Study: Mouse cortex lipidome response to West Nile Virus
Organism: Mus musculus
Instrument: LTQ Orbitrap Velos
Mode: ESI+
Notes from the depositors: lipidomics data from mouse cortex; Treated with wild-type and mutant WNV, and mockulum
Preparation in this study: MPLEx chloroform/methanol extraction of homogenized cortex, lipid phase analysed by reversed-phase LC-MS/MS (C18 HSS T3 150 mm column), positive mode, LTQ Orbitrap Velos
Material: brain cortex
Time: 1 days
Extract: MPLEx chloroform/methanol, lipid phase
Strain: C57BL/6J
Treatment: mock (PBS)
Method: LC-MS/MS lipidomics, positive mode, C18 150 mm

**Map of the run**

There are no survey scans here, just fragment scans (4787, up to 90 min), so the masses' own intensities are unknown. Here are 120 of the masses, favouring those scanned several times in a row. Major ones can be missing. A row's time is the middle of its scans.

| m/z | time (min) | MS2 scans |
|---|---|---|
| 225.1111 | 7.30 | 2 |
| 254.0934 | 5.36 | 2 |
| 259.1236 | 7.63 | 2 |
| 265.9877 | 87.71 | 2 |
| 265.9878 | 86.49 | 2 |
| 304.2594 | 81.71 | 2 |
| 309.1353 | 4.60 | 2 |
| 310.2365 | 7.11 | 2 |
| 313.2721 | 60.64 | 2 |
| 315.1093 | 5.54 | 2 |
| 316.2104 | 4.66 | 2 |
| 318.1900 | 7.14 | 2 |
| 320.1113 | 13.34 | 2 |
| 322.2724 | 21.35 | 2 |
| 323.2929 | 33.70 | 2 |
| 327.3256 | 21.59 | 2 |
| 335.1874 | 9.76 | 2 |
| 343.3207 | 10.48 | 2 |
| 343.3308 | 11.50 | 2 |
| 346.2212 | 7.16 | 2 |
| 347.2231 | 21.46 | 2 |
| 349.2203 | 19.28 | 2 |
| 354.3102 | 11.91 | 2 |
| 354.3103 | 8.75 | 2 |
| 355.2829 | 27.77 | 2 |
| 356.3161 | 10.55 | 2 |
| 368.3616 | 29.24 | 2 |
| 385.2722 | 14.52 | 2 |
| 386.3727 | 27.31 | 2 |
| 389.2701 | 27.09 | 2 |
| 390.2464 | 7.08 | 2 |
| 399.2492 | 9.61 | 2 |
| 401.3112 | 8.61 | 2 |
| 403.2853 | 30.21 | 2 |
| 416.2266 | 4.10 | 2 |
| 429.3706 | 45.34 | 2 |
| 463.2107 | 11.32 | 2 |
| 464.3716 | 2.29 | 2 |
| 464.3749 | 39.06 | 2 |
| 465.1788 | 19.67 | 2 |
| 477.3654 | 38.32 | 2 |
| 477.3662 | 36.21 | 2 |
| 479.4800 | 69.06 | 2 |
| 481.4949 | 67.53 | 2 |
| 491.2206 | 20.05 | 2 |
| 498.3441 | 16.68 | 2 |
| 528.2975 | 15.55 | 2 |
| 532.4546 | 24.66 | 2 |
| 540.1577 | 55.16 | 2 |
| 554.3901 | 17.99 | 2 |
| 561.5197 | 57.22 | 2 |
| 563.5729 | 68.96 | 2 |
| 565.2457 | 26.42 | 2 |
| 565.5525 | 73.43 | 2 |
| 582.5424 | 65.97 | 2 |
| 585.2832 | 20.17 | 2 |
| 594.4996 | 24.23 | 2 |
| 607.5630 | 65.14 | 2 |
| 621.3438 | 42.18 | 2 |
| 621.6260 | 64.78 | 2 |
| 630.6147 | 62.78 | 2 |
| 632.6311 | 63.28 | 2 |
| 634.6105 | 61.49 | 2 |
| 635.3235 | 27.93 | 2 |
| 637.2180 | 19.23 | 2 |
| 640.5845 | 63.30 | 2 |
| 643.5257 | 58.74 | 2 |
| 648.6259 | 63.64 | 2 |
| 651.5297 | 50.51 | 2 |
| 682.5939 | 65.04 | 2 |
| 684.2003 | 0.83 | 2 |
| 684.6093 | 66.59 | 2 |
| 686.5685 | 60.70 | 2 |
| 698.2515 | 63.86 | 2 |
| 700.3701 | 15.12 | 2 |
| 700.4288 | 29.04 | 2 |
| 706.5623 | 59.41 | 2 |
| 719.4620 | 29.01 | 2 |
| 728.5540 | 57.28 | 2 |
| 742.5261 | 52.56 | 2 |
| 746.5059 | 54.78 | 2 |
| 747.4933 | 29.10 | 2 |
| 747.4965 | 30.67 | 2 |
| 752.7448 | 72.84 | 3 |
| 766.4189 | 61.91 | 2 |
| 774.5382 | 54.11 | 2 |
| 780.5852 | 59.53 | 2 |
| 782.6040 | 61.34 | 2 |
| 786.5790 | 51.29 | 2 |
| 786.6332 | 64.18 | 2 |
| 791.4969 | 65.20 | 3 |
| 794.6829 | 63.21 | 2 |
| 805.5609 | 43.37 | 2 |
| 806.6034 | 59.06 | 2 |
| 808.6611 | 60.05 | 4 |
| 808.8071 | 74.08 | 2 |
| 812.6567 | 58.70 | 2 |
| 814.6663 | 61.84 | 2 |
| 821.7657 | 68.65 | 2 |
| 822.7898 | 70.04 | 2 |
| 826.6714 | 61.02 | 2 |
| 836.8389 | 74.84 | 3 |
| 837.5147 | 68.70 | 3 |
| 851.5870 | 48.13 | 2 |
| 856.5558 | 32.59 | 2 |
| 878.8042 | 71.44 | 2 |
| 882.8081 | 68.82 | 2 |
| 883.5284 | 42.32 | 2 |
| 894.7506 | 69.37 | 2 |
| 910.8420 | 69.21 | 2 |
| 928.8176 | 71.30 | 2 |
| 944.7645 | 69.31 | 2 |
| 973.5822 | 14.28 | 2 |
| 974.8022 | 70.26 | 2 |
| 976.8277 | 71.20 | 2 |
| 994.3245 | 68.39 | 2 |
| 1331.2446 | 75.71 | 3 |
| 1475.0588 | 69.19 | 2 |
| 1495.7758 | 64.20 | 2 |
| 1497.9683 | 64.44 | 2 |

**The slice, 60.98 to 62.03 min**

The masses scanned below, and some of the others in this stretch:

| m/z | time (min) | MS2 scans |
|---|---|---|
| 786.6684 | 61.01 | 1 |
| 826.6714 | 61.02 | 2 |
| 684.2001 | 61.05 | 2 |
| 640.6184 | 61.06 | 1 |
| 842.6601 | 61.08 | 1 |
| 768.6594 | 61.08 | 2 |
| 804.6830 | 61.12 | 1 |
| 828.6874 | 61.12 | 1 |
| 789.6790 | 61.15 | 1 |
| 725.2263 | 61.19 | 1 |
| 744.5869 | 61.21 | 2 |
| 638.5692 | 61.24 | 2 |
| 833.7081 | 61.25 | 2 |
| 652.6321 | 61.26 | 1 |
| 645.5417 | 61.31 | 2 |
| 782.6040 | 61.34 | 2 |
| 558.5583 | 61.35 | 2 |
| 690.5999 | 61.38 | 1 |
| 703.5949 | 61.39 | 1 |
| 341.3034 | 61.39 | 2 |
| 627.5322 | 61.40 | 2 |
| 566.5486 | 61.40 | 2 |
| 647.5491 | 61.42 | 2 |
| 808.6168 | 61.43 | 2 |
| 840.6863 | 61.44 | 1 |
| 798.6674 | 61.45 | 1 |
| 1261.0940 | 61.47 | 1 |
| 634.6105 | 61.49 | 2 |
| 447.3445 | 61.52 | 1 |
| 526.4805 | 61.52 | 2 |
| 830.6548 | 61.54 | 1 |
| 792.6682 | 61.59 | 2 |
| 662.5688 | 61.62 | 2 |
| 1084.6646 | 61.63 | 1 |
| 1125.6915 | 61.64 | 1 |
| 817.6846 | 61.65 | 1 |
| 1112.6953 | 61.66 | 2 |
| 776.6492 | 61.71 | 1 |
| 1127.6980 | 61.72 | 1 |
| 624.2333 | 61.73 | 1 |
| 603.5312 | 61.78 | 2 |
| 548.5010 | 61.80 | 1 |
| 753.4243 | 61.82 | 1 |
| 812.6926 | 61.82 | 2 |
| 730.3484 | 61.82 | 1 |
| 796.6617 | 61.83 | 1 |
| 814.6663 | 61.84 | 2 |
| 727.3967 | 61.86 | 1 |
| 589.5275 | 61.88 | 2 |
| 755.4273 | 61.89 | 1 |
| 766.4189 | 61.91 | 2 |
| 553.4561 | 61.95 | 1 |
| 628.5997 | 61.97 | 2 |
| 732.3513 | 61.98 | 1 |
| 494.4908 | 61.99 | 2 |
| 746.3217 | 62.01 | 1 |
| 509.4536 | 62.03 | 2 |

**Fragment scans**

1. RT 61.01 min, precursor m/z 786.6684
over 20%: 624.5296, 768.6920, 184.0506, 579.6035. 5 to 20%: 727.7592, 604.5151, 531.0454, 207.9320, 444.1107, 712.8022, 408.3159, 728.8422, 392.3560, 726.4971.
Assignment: Likely the lipid HexCer 40:1;O2 (C46H89NO8, [M+H]+). The selected precursor is its M+2 isotope peak. (p = 0.82)

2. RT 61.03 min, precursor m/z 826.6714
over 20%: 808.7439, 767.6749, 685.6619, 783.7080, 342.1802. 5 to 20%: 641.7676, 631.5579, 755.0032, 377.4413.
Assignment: Ion formula probably C48H92NO9+. This scan alone may not settle the call.

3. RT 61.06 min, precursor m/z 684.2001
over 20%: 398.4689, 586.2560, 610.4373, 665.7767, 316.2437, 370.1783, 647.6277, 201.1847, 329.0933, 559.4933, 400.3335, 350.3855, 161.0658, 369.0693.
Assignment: Reads as siloxane background ion. This scan alone may not settle the call. (p = 0.93)

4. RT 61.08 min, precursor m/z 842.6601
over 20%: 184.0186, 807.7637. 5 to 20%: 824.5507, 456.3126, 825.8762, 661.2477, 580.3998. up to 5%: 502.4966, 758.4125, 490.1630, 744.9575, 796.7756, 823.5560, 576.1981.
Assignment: Ion formula probably C48H93NO8P+. This scan alone may not settle the call.

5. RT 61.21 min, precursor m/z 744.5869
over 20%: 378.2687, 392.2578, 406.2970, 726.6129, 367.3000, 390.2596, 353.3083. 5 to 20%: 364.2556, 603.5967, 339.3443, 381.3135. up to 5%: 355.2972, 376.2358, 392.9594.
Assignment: Likely the lipid PE 37:0 (C42H84NO8P, [M+H-H2O]+). (p = 0.71).
Peaks:
- 353.3083: C25H39N+•
- 355.2972: C25H39O+
- 367.3000: C26H39O+

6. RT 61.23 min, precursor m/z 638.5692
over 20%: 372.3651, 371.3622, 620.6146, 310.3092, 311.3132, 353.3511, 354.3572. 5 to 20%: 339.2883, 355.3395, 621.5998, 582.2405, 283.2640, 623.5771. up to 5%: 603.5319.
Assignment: Ion formula probably C39H76NO5+.

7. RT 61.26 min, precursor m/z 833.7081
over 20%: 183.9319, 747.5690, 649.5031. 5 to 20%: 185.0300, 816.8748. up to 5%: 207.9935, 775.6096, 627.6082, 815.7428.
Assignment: Ion formula probably C47H98N2O7P+. This scan alone may not settle the call.

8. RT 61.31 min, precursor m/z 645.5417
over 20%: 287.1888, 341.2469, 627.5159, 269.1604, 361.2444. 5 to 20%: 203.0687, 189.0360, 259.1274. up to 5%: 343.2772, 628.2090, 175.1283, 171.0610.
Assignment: Ion formula probably C41H73O5+. This scan alone may not settle the call. Much of the strong signal is not assigned to this ion.

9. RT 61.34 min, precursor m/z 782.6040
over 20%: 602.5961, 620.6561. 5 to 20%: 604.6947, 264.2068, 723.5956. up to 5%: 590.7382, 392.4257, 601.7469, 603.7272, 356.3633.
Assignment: Ion formula probably C45H85NO7P+. This scan alone may not settle the call. (p = 0.76).
Peaks:
- 392.4257: C27H54N+

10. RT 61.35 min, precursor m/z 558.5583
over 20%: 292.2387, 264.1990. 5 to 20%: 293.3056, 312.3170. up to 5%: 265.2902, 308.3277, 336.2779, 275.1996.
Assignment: The ion is C38H72NO+. This scan alone may not settle the call. Much of the strong signal is not assigned to this ion.

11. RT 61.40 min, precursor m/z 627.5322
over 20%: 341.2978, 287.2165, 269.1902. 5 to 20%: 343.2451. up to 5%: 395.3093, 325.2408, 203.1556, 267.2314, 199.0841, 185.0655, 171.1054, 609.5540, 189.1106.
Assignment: The ion is C41H71O4+. This scan alone may not settle the call. Much of the strong signal is not assigned to this ion.

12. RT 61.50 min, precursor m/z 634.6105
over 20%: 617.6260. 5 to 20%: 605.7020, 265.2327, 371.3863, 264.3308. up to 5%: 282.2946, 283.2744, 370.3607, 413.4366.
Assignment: The ion is C41H80NO3+. This scan alone may not settle the call. Much of the strong signal is not assigned to this ion.

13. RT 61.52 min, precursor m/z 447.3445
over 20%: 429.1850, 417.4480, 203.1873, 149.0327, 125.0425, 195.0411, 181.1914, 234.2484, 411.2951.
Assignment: Ion formula probably C28H47O4+. This scan alone may not settle the call.

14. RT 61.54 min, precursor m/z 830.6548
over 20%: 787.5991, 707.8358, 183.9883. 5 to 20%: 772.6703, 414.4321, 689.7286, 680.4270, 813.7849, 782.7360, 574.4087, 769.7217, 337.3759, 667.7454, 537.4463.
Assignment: Ion formula probably C47H93NO8P+. This scan alone may not settle the call.

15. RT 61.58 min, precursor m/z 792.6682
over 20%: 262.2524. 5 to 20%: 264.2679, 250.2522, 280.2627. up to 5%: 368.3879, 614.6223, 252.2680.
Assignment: A weak lead: HexCer 42:2;O2, C48H91NO8, [M+H-H2O]+. (p = 0.61).
Peaks:
- 250.2522: C17H32N+
- 262.2524: C18H32N+
- 264.2679: C18H34N+
- 280.2627: C18H34NO+

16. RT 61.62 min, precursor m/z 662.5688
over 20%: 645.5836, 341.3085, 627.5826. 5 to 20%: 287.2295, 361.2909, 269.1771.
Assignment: Ion formula probably C41H76NO5+. This scan alone may not settle the call. Much of the strong signal is not assigned to this ion.

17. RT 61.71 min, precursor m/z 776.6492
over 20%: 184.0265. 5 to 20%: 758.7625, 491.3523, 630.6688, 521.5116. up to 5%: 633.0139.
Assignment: Ion formula probably C44H91NO7P+. This scan alone may not settle the call. Much of the strong signal is not assigned to this ion.

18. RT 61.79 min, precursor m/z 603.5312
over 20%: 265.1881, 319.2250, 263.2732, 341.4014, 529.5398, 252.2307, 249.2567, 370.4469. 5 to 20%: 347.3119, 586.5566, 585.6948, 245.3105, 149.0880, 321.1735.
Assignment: Ion formula probably C39H71O4+.

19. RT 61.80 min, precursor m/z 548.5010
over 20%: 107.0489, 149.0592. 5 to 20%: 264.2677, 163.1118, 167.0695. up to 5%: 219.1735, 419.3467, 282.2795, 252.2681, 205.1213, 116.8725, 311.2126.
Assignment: [M+NH4]+ of C35H62O3; probably Irganox 1076, CCCCCCCCCCCCCCCCCCOC(=O)CCc1cc(C(C)(C)C)c(O)c(C(C)(C)C)c1 or a near isomer. (p = 0.75).
Chance of each structure for C35H62O3 [M+NH4]+:
- Irganox 1076, CCCCCCCCCCCCCCCCCCOC(=O)CCc1cc(C(C)(C)C)c(O)c(C(C)(C)C)c1 (0.40)
- other (0.60)
Peaks:
- 107.0489: C7H7O+
- 149.0592: C9H9O2+
- 163.1118: C11H15O+
- 167.0695: C9H11O3+
- 264.2677: C18H34N+

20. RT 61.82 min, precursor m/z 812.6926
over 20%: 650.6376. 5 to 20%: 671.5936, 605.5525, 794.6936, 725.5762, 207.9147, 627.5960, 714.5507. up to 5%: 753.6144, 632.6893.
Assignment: Ion formula probably C48H94NO8+. (p = 0.71).
Peaks:
- 605.5525: C39H73O4+
- 650.6376: C46H82O+•

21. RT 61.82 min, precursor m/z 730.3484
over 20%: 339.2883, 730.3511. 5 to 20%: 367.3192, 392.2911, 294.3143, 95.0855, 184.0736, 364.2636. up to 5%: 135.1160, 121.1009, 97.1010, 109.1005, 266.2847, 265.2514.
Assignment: By mass alone: 95.0855 C7H11+. Ranked ion formulas (unconfirmed): C31H56NO18+, score 0.11. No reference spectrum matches.

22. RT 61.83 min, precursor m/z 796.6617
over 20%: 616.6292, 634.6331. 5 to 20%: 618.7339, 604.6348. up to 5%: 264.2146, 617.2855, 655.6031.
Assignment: The ion is C47H90NO8+. This scan alone may not settle the call.

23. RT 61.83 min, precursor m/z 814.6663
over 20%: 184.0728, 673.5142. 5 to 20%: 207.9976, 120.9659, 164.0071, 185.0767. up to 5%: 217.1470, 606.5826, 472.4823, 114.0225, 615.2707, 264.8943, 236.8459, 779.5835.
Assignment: Ion formula probably C47H93NO7P+. (p = 0.75).
Peaks:
- 184.0728: C5H15NO4P+
- 606.5826: C39H76NO3+
- 673.5142: C38H74O7P+

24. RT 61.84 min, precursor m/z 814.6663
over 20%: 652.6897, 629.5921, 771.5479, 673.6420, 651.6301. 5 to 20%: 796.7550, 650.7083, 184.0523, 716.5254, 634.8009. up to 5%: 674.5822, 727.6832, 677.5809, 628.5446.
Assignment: A weak lead: PE O-42:2, C47H92NO7P, [M+H]+. (p = 0.56).
Peaks:
- 674.5822: C39H81NO5P+
- 677.5809: C39H82O6P+

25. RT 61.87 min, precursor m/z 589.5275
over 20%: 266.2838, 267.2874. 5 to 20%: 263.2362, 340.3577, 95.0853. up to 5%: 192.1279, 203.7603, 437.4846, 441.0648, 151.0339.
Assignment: Ion formula probably C37H69N2O3+. This ion alone may not settle the call. (p = 0.74).
Peaks:
- 95.0853: C7H11+
- 263.2362: C18H31O+
- 266.2838: C18H36N+
- 340.3577: C22H46NO+

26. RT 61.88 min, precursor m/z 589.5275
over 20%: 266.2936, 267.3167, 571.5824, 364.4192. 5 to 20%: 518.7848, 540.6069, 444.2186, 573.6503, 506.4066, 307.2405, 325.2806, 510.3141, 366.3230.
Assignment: Ion formula probably C37H69N2O3+. This ion alone may not settle the call.

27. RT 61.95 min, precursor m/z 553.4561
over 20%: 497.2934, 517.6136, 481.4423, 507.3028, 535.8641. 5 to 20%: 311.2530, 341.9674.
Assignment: The ion is C35H62NaO3+. This ion alone may not settle the call.

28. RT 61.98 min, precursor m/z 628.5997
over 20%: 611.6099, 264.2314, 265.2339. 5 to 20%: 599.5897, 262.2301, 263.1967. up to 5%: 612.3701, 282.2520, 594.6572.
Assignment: The ion is C42H78NO2+. This scan alone may not settle the call. Much of the strong signal is not assigned to this ion.

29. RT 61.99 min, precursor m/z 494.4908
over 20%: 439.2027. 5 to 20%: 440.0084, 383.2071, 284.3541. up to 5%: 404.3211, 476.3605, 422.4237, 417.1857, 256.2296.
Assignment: The ion is C32H64NO2+. This scan alone may not settle the call. Much of the strong signal is not assigned to this ion.

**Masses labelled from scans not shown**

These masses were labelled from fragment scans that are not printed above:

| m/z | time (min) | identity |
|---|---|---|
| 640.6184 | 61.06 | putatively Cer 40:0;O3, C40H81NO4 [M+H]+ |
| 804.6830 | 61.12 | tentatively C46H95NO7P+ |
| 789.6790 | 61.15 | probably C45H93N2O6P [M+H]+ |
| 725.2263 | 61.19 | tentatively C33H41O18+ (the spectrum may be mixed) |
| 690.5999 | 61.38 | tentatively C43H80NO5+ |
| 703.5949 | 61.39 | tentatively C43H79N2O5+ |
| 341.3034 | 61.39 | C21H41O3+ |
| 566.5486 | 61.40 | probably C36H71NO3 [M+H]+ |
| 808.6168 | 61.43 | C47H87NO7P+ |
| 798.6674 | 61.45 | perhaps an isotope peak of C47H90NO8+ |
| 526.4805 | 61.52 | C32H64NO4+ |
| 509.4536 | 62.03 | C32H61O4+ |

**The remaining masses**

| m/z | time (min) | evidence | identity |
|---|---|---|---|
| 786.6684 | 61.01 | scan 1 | perhaps an isotope peak of C46H90NO8+ |
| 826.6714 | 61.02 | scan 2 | tentatively C48H92NO9+ |
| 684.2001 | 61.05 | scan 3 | probably a siloxane background ion |
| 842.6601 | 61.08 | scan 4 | tentatively C48H93NO8P+ |
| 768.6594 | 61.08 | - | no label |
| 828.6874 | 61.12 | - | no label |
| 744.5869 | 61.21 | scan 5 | likely PE 37:0, C42H84NO8P [M+H-H2O]+ |
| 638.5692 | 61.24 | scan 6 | tentatively C39H76NO5+ |
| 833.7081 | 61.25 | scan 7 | tentatively C47H98N2O7P+ |
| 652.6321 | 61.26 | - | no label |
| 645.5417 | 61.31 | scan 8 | tentatively C41H73O5+ (the spectrum may be mixed) |
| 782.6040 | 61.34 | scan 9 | tentatively C45H85NO7P+ |
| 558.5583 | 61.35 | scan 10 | probably C38H72NO+ (the spectrum may be mixed) |
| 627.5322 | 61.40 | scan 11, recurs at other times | probably C41H71O4+ (the spectrum may be mixed) (perhaps background, or a peak's tail) |
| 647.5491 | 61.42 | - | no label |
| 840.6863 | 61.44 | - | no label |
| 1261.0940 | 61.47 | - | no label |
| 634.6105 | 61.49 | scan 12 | probably C41H80NO3+ (the spectrum may be mixed) |
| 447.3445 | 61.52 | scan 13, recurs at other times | tentatively C28H47O4+ (perhaps background, or a peak's tail) |
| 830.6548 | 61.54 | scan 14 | tentatively C47H93NO8P+ |
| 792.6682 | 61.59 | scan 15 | tentatively HexCer 42:2;O2, C48H91NO8 [M+H-H2O]+ |
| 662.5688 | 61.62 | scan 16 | tentatively C41H76NO5+ (the spectrum may be mixed) |
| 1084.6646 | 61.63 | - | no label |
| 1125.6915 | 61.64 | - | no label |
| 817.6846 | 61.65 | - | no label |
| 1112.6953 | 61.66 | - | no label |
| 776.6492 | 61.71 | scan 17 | tentatively C44H91NO7P+ (the spectrum may be mixed) |
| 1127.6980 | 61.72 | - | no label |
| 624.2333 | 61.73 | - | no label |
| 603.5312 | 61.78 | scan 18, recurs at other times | tentatively C39H71O4+ (perhaps background, or a peak's tail) |
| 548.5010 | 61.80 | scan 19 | likely Irganox 1076 or an isomer, C35H62O3 [M+NH4]+, usually a lab contaminant |
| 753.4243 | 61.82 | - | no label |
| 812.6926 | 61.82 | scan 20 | tentatively C48H94NO8+ |
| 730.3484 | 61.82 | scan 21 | no label |
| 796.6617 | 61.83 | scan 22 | probably C47H90NO8+ |
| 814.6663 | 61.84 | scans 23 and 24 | tentatively PE O-42:2, C47H92NO7P [M+H]+ |
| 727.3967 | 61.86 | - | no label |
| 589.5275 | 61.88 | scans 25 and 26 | tentatively C37H69N2O3+ |
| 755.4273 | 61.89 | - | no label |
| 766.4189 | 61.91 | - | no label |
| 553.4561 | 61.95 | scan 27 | probably C35H62NaO3+ |
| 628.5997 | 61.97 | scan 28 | probably C42H78NO2+ (the spectrum may be mixed) |
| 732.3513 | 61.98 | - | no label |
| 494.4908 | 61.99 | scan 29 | probably C32H64NO2+ (the spectrum may be mixed) |
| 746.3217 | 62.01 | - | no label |